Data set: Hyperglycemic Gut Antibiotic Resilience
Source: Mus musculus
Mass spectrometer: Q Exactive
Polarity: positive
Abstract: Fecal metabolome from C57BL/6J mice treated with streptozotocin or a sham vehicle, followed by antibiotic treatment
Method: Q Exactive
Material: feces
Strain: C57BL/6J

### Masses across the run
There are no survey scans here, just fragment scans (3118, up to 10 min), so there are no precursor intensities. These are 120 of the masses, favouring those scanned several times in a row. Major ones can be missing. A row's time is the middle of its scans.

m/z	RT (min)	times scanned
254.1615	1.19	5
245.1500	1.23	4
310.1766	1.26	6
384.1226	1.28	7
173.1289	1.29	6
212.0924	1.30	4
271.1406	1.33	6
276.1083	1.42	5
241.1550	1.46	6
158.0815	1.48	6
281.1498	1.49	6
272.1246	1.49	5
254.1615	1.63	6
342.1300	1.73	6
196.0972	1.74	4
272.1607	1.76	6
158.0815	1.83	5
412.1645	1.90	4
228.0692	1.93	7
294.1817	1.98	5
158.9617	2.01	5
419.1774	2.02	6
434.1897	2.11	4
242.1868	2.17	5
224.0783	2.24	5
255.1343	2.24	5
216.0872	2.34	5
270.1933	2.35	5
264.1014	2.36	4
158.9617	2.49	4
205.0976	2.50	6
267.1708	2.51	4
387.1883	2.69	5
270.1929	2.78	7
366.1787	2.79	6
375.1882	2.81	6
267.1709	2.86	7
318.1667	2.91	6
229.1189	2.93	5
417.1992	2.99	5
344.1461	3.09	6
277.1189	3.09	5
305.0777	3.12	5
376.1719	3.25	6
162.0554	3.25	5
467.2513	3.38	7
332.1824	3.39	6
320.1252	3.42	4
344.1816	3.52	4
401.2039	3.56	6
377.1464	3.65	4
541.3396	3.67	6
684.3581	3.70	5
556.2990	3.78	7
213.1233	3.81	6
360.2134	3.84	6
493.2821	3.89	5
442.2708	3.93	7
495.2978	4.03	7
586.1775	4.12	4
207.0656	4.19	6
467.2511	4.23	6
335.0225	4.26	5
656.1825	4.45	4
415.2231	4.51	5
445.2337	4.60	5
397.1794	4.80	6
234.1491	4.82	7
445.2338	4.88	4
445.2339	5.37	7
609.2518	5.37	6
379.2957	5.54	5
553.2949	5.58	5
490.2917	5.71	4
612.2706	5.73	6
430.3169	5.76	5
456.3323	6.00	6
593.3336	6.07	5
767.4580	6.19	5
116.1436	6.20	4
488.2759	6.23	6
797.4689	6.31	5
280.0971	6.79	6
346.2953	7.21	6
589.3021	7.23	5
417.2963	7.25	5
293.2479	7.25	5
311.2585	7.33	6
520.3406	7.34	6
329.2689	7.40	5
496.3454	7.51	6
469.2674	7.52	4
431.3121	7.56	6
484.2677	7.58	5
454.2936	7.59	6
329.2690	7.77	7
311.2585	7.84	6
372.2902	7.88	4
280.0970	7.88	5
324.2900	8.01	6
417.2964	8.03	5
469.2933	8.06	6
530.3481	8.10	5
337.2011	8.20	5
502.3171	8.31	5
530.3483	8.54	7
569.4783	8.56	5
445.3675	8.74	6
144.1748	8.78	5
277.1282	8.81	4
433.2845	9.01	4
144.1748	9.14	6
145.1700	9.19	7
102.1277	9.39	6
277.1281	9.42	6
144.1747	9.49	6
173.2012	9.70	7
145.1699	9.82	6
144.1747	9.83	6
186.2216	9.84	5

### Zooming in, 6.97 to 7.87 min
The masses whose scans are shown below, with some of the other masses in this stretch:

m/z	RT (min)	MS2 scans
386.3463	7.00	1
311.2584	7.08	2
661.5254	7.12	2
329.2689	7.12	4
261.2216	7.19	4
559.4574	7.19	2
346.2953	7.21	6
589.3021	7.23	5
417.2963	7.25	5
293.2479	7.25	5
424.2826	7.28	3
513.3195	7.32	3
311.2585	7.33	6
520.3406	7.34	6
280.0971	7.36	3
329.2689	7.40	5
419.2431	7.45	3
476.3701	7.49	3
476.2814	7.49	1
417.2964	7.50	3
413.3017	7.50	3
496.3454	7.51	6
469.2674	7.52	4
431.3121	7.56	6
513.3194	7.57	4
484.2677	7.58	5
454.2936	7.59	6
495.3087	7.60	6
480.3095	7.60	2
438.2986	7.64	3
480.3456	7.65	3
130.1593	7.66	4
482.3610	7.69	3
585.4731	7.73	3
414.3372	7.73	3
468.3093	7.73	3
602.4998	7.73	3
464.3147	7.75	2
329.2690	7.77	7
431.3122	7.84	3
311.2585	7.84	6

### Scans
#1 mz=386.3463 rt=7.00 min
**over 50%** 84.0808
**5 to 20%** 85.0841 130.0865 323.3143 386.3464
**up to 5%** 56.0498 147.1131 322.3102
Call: [M+H]+ of C22H44N2O3; probably Ornithine-C17:0, CCCCCCCCCCCCCCCCC(=O)NC(CCCN)C(=O)O or a near isomer. The selected precursor is its M+1 isotope peak. (p = 0.73)

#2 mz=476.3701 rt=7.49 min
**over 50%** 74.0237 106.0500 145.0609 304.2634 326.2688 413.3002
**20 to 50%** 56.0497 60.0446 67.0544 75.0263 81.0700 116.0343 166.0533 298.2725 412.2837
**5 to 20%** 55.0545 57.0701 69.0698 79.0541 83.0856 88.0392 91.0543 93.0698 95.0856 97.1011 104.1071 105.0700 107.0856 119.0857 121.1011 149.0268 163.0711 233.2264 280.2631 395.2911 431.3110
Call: Tentative composition C24H50N3O6+. (p = 0.74).
Peak formulas, by exact mass: m/z 55.0545 C4H7+; m/z 56.0497 C3H6N+; m/z 57.0701 C4H9+; m/z 60.0446 C2H6NO+; m/z 67.0544 C5H7+; m/z 69.0698 C5H9+; m/z 74.0237 C2H4NO2+; m/z 79.0541 C6H7+; m/z 81.0700 C6H9+; m/z 83.0856 C6H11+; m/z 88.0392 C3H6NO2+; m/z 91.0543 C7H7+; m/z 93.0698 C7H9+; m/z 95.0856 C7H11+; m/z 97.1011 C7H13+; m/z 104.1071 C5H14NO+; m/z 105.0700 C8H9+; m/z 106.0500 C3H8NO3+; m/z 107.0856 C8H11+; m/z 116.0343 C4H6NO3+; m/z 119.0857 C9H11+; m/z 121.1011 C9H13+; m/z 145.0609 C5H9N2O3+; m/z 163.0711 C5H11N2O4+; m/z 233.2264 C17H29+; m/z 280.2631 C18H34NO+; m/z 326.2688 C19H36NO3+; m/z 395.2911 C22H39N2O4+; m/z 413.3002 C22H41N2O5+; m/z 431.3110 C22H43N2O6+ (loss of C2H7N)

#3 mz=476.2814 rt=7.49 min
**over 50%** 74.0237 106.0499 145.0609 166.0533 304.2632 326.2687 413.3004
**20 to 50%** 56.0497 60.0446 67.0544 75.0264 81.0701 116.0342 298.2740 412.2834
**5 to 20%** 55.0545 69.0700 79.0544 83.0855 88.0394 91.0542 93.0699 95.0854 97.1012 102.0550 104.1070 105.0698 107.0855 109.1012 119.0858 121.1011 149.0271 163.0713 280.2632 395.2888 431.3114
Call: Small ions: 145.0609 C5H9N2O3+, 121.1011 C9H13+, 119.0858 C9H11+, 116.0342 C4H6NO3+, 109.1012 C8H13+, 107.0855 C8H11+, 106.0499 C3H8NO3+, 105.0698 C8H9+, 104.1070 C5H14NO+, 102.0550 C4H8NO2+, 97.1012 C7H13+, 95.0854 C7H11+, 93.0699 C7H9+, 91.0542 C7H7+, 88.0394 C3H6NO2+, 83.0855 C6H11+, 81.0701 C6H9+, 79.0544 C6H7+, 74.0237 C2H4NO2+, 69.0700 C5H9+, 67.0544 C5H7+, 60.0446 C2H6NO+, 56.0497 C3H6N+, 55.0545 C4H7+. No formula scored well. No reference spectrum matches.

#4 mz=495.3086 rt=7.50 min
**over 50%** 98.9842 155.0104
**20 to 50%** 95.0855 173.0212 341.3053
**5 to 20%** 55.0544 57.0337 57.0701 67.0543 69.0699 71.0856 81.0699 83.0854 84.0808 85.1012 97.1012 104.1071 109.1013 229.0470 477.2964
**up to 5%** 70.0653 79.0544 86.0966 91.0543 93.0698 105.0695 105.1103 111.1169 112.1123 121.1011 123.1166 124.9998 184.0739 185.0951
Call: Likely formula C24H47O8P ([M+H]+, ion C24H48O8P+). (p = 0.96). Class: Glycerophospholipids.
Peak formulas, by exact mass: m/z 55.0544 C4H7+; m/z 57.0337 C3H5O+; m/z 57.0701 C4H9+; m/z 67.0543 C5H7+; m/z 69.0699 C5H9+; m/z 71.0856 C5H11+; m/z 79.0544 C6H7+; m/z 81.0699 C6H9+; m/z 83.0854 C6H11+; m/z 85.1012 C6H13+; m/z 95.0855 C7H11+; m/z 97.1012 C7H13+; m/z 98.9842 H4O4P+; m/z 109.1013 C8H13+; m/z 124.9998 C2H6O4P+; m/z 155.0104 C3H8O5P+; m/z 173.0212 C3H10O6P+; m/z 229.0470 C6H14O7P+; m/z 341.3053 C21H41O3+; m/z 477.2964 C24H46O7P+ (loss of H2O)

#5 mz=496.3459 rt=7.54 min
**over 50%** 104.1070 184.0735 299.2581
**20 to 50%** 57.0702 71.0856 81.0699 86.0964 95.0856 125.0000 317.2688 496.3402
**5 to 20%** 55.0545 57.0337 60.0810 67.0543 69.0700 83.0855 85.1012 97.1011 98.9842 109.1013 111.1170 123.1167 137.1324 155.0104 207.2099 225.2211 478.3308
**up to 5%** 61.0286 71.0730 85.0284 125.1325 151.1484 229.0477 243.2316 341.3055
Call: Formula candidates: C28H50NO4S+ 0.57. Top candidate: [M+H]+ of C28H49NO4S. If C28H50NO4S+: assigned product ions: 317.2688 C18H37O4+, 299.2581 C18H35O3+, 225.2211 C15H29O+, 207.2099 C15H27+, 137.1324 C10H17+, 125.1325 C9H17+, 123.1167 C9H15+, 111.1170 C8H15+, 109.1013 C8H13+, 104.1070 C5H14NO+, 97.1011 C7H13+, 95.0856 C7H11+, 86.0964 C5H12N+, 85.1012 C6H13+, 83.0855 C6H11+, 81.0699 C6H9+, 71.0856 C5H11+, 69.0700 C5H9+, 67.0543 C5H7+, 60.0810 C3H10N+, 57.0702 C4H9+, 57.0337 C3H5O+, 55.0545 C4H7+. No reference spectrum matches.

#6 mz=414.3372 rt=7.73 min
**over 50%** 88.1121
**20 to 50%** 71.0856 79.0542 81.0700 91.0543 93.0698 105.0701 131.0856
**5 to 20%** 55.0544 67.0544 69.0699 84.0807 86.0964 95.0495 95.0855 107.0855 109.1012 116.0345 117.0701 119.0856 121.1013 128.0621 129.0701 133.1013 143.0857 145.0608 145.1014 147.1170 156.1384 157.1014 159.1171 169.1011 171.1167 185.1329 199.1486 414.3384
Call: The ion is C27H44NO2+. (p = 0.99).
Peak formulas, by exact mass: m/z 55.0544 C4H7+; m/z 67.0544 C5H7+; m/z 69.0699 C5H9+; m/z 71.0856 C5H11+; m/z 79.0542 C6H7+; m/z 81.0700 C6H9+; m/z 84.0807 C5H10N+; m/z 86.0964 C5H12N+; m/z 88.1121 C5H14N+; m/z 91.0543 C7H7+; m/z 93.0698 C7H9+; m/z 95.0495 C6H7O+; m/z 95.0855 C7H11+; m/z 105.0701 C8H9+; m/z 107.0855 C8H11+; m/z 109.1012 C8H13+; m/z 117.0701 C9H9+; m/z 119.0856 C9H11+; m/z 121.1013 C9H13+; m/z 129.0701 C10H9+; m/z 131.0856 C10H11+; m/z 133.1013 C10H13+; m/z 143.0857 C11H11+; m/z 145.1014 C11H13+; m/z 147.1170 C11H15+; m/z 156.1384 C9H18NO+; m/z 157.1014 C12H13+; m/z 159.1171 C12H15+; m/z 169.1011 C13H13+; m/z 171.1167 C13H15+; m/z 185.1329 C14H17+; m/z 199.1486 C15H19+; m/z 414.3384 C27H44NO2+ precursor

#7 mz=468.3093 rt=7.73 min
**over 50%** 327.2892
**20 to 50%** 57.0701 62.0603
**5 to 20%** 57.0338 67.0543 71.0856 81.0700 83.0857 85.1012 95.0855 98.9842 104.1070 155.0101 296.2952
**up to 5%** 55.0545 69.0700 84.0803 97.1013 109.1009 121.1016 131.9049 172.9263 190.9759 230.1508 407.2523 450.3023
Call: lysophosphatidylethanolamine; LPE 17:0; C22H46NO7P; [M+H]+.
Peak formulas, by exact mass: m/z 55.0545 C4H7+; m/z 57.0338 C3H5O+; m/z 57.0701 C4H9+; m/z 62.0603 C2H8NO+; m/z 67.0543 C5H7+; m/z 71.0856 C5H11+; m/z 81.0700 C6H9+; m/z 83.0857 C6H11+; m/z 85.1012 C6H13+; m/z 95.0855 C7H11+; m/z 97.1013 C7H13+; m/z 98.9842 H4O4P+; m/z 155.0101 C3H8O5P+; m/z 296.2952 C19H38NO+; m/z 327.2892 C20H39O3+

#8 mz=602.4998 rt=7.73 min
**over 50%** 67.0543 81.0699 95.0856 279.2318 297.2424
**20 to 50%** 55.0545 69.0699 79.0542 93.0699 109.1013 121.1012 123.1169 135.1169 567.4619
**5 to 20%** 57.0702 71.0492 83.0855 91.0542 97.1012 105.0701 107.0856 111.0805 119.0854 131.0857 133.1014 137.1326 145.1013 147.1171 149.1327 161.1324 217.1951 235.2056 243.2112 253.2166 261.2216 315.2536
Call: The ion is C34H68NO7+. (p = 0.94).
Peak formulas, by exact mass: m/z 55.0545 C4H7+; m/z 57.0702 C4H9+; m/z 67.0543 C5H7+; m/z 69.0699 C5H9+; m/z 71.0492 C4H7O+; m/z 79.0542 C6H7+; m/z 81.0699 C6H9+; m/z 83.0855 C6H11+; m/z 91.0542 C7H7+; m/z 93.0699 C7H9+; m/z 95.0856 C7H11+; m/z 97.1012 C7H13+; m/z 105.0701 C8H9+; m/z 107.0856 C8H11+; m/z 109.1013 C8H13+; m/z 111.0805 C7H11O+; m/z 119.0854 C9H11+; m/z 121.1012 C9H13+; m/z 123.1169 C9H15+; m/z 131.0857 C10H11+; m/z 133.1014 C10H13+; m/z 135.1169 C10H15+; m/z 137.1326 C10H17+; m/z 145.1013 C11H13+; m/z 147.1171 C11H15+; m/z 149.1327 C11H17+; m/z 161.1324 C12H17+; m/z 217.1951 C16H25+; m/z 235.2056 C16H27O+; m/z 243.2112 C18H27+; m/z 253.2166 C16H29O2+; m/z 261.2216 C18H29O+; m/z 279.2318 C18H31O2+; m/z 297.2424 C18H33O3+; m/z 315.2536 C18H35O4+; m/z 567.4619 C34H63O6+ (loss of H2O + NH3)

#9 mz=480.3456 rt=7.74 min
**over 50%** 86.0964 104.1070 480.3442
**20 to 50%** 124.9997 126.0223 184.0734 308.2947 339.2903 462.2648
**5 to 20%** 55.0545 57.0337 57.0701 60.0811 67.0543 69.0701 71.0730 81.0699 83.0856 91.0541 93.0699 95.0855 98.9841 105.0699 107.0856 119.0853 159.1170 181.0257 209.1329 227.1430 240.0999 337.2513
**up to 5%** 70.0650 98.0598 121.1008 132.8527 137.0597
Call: Likely formula C24H50NO6P ([M+H]+, ion C24H51NO6P+). (p = 0.88). Class: Glycerophospholipids.
Peak formulas, by exact mass: m/z 55.0545 C4H7+; m/z 57.0337 C3H5O+; m/z 57.0701 C4H9+; m/z 60.0811 C3H10N+; m/z 67.0543 C5H7+; m/z 69.0701 C5H9+; m/z 70.0650 C4H8N+; m/z 81.0699 C6H9+; m/z 83.0856 C6H11+; m/z 86.0964 C5H12N+; m/z 91.0541 C7H7+; m/z 93.0699 C7H9+; m/z 95.0855 C7H11+; m/z 98.9841 H4O4P+; m/z 104.1070 C5H14NO+; m/z 105.0699 C8H9+; m/z 107.0856 C8H11+; m/z 119.0853 C9H11+; m/z 121.1008 C9H13+; m/z 124.9997 C2H6O4P+; m/z 137.0597 C8H9O2+; m/z 159.1170 C12H15+; m/z 181.0257 C5H10O5P+; m/z 184.0734 C5H15NO4P+; m/z 209.1329 C16H17+; m/z 227.1430 C16H19O+; m/z 240.0999 C8H19NO5P+; m/z 308.2947 C20H38NO+; m/z 337.2513 C17H38O4P+; m/z 339.2903 C21H39O3+; m/z 480.3442 C24H51NO6P+ precursor

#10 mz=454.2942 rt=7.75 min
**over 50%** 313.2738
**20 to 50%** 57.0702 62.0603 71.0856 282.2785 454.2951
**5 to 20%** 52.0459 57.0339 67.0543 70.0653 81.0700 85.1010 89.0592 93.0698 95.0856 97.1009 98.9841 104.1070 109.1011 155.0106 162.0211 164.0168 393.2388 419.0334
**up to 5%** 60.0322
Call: Lipid: LPE 16:0 (C21H44NO7P, [M+H]+).
Peak formulas, by exact mass: m/z 57.0339 C3H5O+; m/z 57.0702 C4H9+; m/z 62.0603 C2H8NO+; m/z 67.0543 C5H7+; m/z 70.0653 C4H8N+; m/z 71.0856 C5H11+; m/z 81.0700 C6H9+; m/z 85.1010 C6H13+; m/z 89.0592 C4H9O2+; m/z 93.0698 C7H9+; m/z 95.0856 C7H11+; m/z 97.1009 C7H13+; m/z 98.9841 H4O4P+; m/z 109.1011 C8H13+; m/z 155.0106 C3H8O5P+; m/z 282.2785 C18H36NO+; m/z 313.2738 C19H37O3+; m/z 393.2388 C19H38O6P+ (loss of C2H7NO); m/z 454.2951 C21H45NO7P+ precursor

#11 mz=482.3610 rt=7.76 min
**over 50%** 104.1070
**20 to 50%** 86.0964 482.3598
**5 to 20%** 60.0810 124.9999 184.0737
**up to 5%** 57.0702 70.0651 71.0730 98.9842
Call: LPC O-16:0, C24H52NO6P, [M+H]+ (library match). Belongs to ether lysophosphatidylcholine.
Peak formulas, by exact mass: m/z 57.0702 C4H9+; m/z 60.0810 C3H10N+; m/z 86.0964 C5H12N+; m/z 104.1070 C5H14NO+; m/z 124.9999 C2H6O4P+; m/z 184.0737 C5H15NO4P+; m/z 482.3598 C24H53NO6P+ precursor

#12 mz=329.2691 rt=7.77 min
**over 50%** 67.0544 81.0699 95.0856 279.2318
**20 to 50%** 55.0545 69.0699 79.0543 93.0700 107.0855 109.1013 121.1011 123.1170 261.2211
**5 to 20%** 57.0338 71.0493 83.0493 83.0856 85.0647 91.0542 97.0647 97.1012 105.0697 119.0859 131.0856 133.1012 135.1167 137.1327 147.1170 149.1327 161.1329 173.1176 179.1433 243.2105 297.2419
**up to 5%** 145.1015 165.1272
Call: Likely formula C19H36O4 ([M+H]+, ion C19H37O4+). (p = 0.87).
Peak formulas, by exact mass: m/z 55.0545 C4H7+; m/z 57.0338 C3H5O+; m/z 67.0544 C5H7+; m/z 69.0699 C5H9+; m/z 71.0493 C4H7O+; m/z 79.0543 C6H7+; m/z 81.0699 C6H9+; m/z 83.0493 C5H7O+; m/z 83.0856 C6H11+; m/z 85.0647 C5H9O+; m/z 91.0542 C7H7+; m/z 93.0700 C7H9+; m/z 95.0856 C7H11+; m/z 97.0647 C6H9O+; m/z 97.1012 C7H13+; m/z 105.0697 C8H9+; m/z 107.0855 C8H11+; m/z 109.1013 C8H13+; m/z 119.0859 C9H11+; m/z 121.1011 C9H13+; m/z 123.1170 C9H15+; m/z 131.0856 C10H11+; m/z 133.1012 C10H13+; m/z 135.1167 C10H15+; m/z 137.1327 C10H17+; m/z 145.1015 C11H13+; m/z 147.1170 C11H15+; m/z 149.1327 C11H17+; m/z 161.1329 C12H17+; m/z 165.1272 C11H17O+; m/z 173.1176 C9H17O3+; m/z 179.1433 C12H19O+; m/z 243.2105 C18H27+; m/z 261.2211 C18H29O+; m/z 279.2318 C18H31O2+; m/z 297.2419 C18H33O3+ (loss of CH4O)

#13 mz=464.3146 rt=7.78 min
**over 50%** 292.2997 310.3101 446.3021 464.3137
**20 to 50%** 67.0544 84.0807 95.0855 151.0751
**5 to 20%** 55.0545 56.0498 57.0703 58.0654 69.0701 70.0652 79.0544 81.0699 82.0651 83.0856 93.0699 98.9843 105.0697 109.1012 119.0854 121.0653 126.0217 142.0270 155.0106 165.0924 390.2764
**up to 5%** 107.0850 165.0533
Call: Likely formula C23H46NO6P ([M+H]+, ion C23H47NO6P+). (p = 0.95). Class: Glycerophospholipids.
Peak formulas, by exact mass: m/z 55.0545 C4H7+; m/z 56.0498 C3H6N+; m/z 57.0703 C4H9+; m/z 58.0654 C3H8N+; m/z 67.0544 C5H7+; m/z 69.0701 C5H9+; m/z 70.0652 C4H8N+; m/z 79.0544 C6H7+; m/z 81.0699 C6H9+; m/z 82.0651 C5H8N+; m/z 83.0856 C6H11+; m/z 84.0807 C5H10N+; m/z 93.0699 C7H9+; m/z 95.0855 C7H11+; m/z 98.9843 H4O4P+; m/z 105.0697 C8H9+; m/z 107.0850 C8H11+; m/z 109.1012 C8H13+; m/z 119.0854 C9H11+; m/z 121.0653 C8H9O+; m/z 142.0270 C2H9NO4P+; m/z 151.0751 C9H11O2+; m/z 155.0106 C3H8O5P+; m/z 292.2997 C20H38N+; m/z 310.3101 C20H40NO+; m/z 390.2764 C20H41NO4P+ (loss of C3H6O2); m/z 446.3021 C23H45NO5P+ (loss of H2O); m/z 464.3137 C23H47NO6P+ precursor
Structure candidates for C23H46NO6P [M+H]+, most likely first: CCCCCC=CCC=CCCCCCCCCNCCOP(=O)(O)OCC(O)CO (in silico): 13%; something else: 87%

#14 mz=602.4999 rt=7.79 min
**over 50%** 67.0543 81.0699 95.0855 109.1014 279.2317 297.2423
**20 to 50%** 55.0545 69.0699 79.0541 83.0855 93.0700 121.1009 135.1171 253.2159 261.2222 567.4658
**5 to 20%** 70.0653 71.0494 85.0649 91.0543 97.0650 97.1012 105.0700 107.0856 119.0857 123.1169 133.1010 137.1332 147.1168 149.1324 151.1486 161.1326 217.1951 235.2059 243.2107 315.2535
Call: The ion is C34H68NO7+. (p = 0.94).
Peak formulas, by exact mass: m/z 55.0545 C4H7+; m/z 67.0543 C5H7+; m/z 69.0699 C5H9+; m/z 71.0494 C4H7O+; m/z 79.0541 C6H7+; m/z 81.0699 C6H9+; m/z 83.0855 C6H11+; m/z 85.0649 C5H9O+; m/z 91.0543 C7H7+; m/z 93.0700 C7H9+; m/z 95.0855 C7H11+; m/z 97.0650 C6H9O+; m/z 97.1012 C7H13+; m/z 105.0700 C8H9+; m/z 107.0856 C8H11+; m/z 109.1014 C8H13+; m/z 119.0857 C9H11+; m/z 121.1009 C9H13+; m/z 123.1169 C9H15+; m/z 133.1010 C10H13+; m/z 135.1171 C10H15+; m/z 137.1332 C10H17+; m/z 147.1168 C11H15+; m/z 149.1324 C11H17+; m/z 151.1486 C11H19+; m/z 161.1326 C12H17+; m/z 217.1951 C16H25+; m/z 235.2059 C16H27O+; m/z 243.2107 C18H27+; m/z 253.2159 C16H29O2+; m/z 261.2222 C18H29O+; m/z 279.2317 C18H31O2+; m/z 297.2423 C18H33O3+; m/z 315.2535 C18H35O4+

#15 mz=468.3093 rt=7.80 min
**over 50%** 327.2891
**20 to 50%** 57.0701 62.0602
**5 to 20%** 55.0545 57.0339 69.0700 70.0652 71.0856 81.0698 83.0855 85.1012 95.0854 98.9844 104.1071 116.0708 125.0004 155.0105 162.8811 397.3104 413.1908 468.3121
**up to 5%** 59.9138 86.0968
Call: Level 3: LPE 17:0 | C22H46NO7P | [M+H]+.
Peak formulas, by exact mass: m/z 55.0545 C4H7+; m/z 57.0339 C3H5O+; m/z 57.0701 C4H9+; m/z 62.0602 C2H8NO+; m/z 69.0700 C5H9+; m/z 70.0652 C4H8N+; m/z 71.0856 C5H11+; m/z 81.0698 C6H9+; m/z 83.0855 C6H11+; m/z 85.1012 C6H13+; m/z 95.0854 C7H11+; m/z 98.9844 H4O4P+; m/z 116.0708 C5H10NO2+; m/z 155.0105 C3H8O5P+; m/z 327.2891 C20H39O3+; m/z 468.3121 C22H47NO7P+ precursor

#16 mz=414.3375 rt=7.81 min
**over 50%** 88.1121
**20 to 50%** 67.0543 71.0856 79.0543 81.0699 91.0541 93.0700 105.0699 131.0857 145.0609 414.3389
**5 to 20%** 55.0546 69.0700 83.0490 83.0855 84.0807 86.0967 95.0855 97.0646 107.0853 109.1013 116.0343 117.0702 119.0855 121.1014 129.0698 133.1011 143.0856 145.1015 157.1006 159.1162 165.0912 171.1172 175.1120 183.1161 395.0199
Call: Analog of *NCCCCC with * = one 22:5 acyl chain; mass difference +13.9793, +O -H2. Ion C27H44NO2+, neutral C27H43NO2. Suggests CH2 oxidized to a carbonyl. Treat the relationship as a lead only.
Peak formulas, by exact mass: m/z 55.0546 C4H7+; m/z 67.0543 C5H7+; m/z 69.0700 C5H9+; m/z 71.0856 C5H11+; m/z 79.0543 C6H7+; m/z 81.0699 C6H9+; m/z 83.0490 C5H7O+; m/z 83.0855 C6H11+; m/z 86.0967 C5H12N+; m/z 88.1121 C5H14N+; m/z 91.0541 C7H7+; m/z 93.0700 C7H9+; m/z 95.0855 C7H11+; m/z 97.0646 C6H9O+; m/z 105.0699 C8H9+; m/z 107.0853 C8H11+; m/z 109.1013 C8H13+; m/z 117.0702 C9H9+; m/z 119.0855 C9H11+; m/z 121.1014 C9H13+; m/z 129.0698 C10H9+; m/z 131.0857 C10H11+; m/z 133.1011 C10H13+; m/z 143.0856 C11H11+; m/z 145.1015 C11H13+; m/z 157.1006 C12H13+; m/z 159.1162 C12H15+; m/z 171.1172 C13H15+; m/z 175.1120 C12H15O+; m/z 183.1161 C14H15+; m/z 414.3389 C27H44NO2+ precursor

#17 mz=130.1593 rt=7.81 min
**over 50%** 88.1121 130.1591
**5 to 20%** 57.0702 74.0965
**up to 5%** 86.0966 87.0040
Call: The ion is C8H20N+. (p = 1.00). Class: Organonitrogen compounds.
Peak formulas, by exact mass: m/z 57.0702 C4H9+ (loss of C4H11N); m/z 74.0965 C4H12N+ (loss of C4H8); m/z 88.1121 C5H14N+ (loss of C3H6); m/z 130.1591 C8H20N+ precursor

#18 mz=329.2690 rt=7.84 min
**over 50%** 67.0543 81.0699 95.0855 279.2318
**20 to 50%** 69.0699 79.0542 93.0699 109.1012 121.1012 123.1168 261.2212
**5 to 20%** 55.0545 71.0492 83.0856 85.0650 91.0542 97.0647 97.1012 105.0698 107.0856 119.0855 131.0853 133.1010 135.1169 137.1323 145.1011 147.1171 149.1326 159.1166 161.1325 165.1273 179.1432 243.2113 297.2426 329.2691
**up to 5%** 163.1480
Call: Likely formula C19H36O4 ([M+H]+, ion C19H37O4+). (p = 0.87).
Peak formulas, by exact mass: m/z 55.0545 C4H7+; m/z 67.0543 C5H7+; m/z 69.0699 C5H9+; m/z 71.0492 C4H7O+; m/z 79.0542 C6H7+; m/z 81.0699 C6H9+; m/z 83.0856 C6H11+; m/z 85.0650 C5H9O+; m/z 91.0542 C7H7+; m/z 93.0699 C7H9+; m/z 95.0855 C7H11+; m/z 97.0647 C6H9O+; m/z 97.1012 C7H13+; m/z 105.0698 C8H9+; m/z 107.0856 C8H11+; m/z 109.1012 C8H13+; m/z 119.0855 C9H11+; m/z 121.1012 C9H13+; m/z 123.1168 C9H15+; m/z 131.0853 C10H11+; m/z 133.1010 C10H13+; m/z 135.1169 C10H15+; m/z 137.1323 C10H17+; m/z 145.1011 C11H13+; m/z 147.1171 C11H15+; m/z 149.1326 C11H17+; m/z 159.1166 C12H15+; m/z 161.1325 C12H17+; m/z 163.1480 C12H19+; m/z 165.1273 C11H17O+; m/z 179.1432 C12H19O+; m/z 243.2113 C18H27+; m/z 261.2212 C18H29O+; m/z 279.2318 C18H31O2+; m/z 297.2426 C18H33O3+ (loss of CH4O); m/z 329.2691 C19H37O4+ precursor

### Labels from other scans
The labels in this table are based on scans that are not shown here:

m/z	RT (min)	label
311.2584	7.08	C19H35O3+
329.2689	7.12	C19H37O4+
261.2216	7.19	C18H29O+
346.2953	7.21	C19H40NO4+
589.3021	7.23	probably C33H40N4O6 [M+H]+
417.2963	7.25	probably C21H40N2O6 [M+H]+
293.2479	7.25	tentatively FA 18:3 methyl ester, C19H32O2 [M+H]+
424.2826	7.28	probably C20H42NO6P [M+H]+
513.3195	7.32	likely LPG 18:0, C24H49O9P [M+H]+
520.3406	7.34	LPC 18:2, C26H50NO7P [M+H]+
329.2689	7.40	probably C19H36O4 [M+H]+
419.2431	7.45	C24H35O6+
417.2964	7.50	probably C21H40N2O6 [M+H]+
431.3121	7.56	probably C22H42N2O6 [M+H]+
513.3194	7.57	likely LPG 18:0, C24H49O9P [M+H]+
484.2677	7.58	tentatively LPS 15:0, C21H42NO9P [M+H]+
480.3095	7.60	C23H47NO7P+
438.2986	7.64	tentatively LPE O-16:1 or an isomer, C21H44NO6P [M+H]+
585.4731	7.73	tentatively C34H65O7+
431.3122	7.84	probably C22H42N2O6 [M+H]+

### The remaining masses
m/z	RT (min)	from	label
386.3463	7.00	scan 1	perhaps an isotope peak of C22H45N2O3+
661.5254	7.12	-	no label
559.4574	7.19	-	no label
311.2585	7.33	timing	probably [M+H-H2O]+ of the molecule that gives 329.2689 (C19H36O4)
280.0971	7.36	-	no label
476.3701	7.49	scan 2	tentatively C24H50N3O6+
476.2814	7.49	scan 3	no label
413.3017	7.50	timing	probably [M+H-H2O]+ of the molecule that gives 431.3121 (C22H42N2O6)
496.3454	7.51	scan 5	no label
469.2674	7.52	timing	probably [M+K]+ of the molecule that gives 431.3121 (C22H42N2O6)
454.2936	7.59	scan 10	LPE 16:0, C21H44NO7P [M+H]+
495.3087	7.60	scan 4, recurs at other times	probably C24H47O8P [M+H]+ (perhaps background, or a peak's tail)
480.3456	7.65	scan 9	probably C24H50NO6P [M+H]+
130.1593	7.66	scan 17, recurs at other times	C8H20N+ (perhaps background, or a peak's tail)
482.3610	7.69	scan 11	putatively LPC O-16:0, C24H52NO6P [M+H]+
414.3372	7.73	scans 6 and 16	C27H44NO2+
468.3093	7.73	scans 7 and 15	LPE 17:0, C22H46NO7P [M+H]+
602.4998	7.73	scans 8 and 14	C34H68NO7+
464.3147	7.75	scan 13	probably C23H46NO6P [M+H]+
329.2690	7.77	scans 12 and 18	probably C19H36O4 [M+H]+
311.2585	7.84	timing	probably [M+H-H2O]+ of the molecule that gives 329.2690 (C19H36O4)

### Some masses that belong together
- At 7.40 min, 2 masses probably come from one molecule, C19H36O4: 329.2689 [M+H]+ and 311.2585 [M+H-H2O]+.
- At 7.56 min, 3 masses probably come from one molecule, C22H42N2O6: 431.3121 [M+H]+, 469.2674 [M+K]+ and 413.3017 [M+H-H2O]+.
- At 7.77 min, 2 masses probably come from one molecule, C19H36O4: 329.2690 [M+H]+ and 311.2585 [M+H-H2O]+.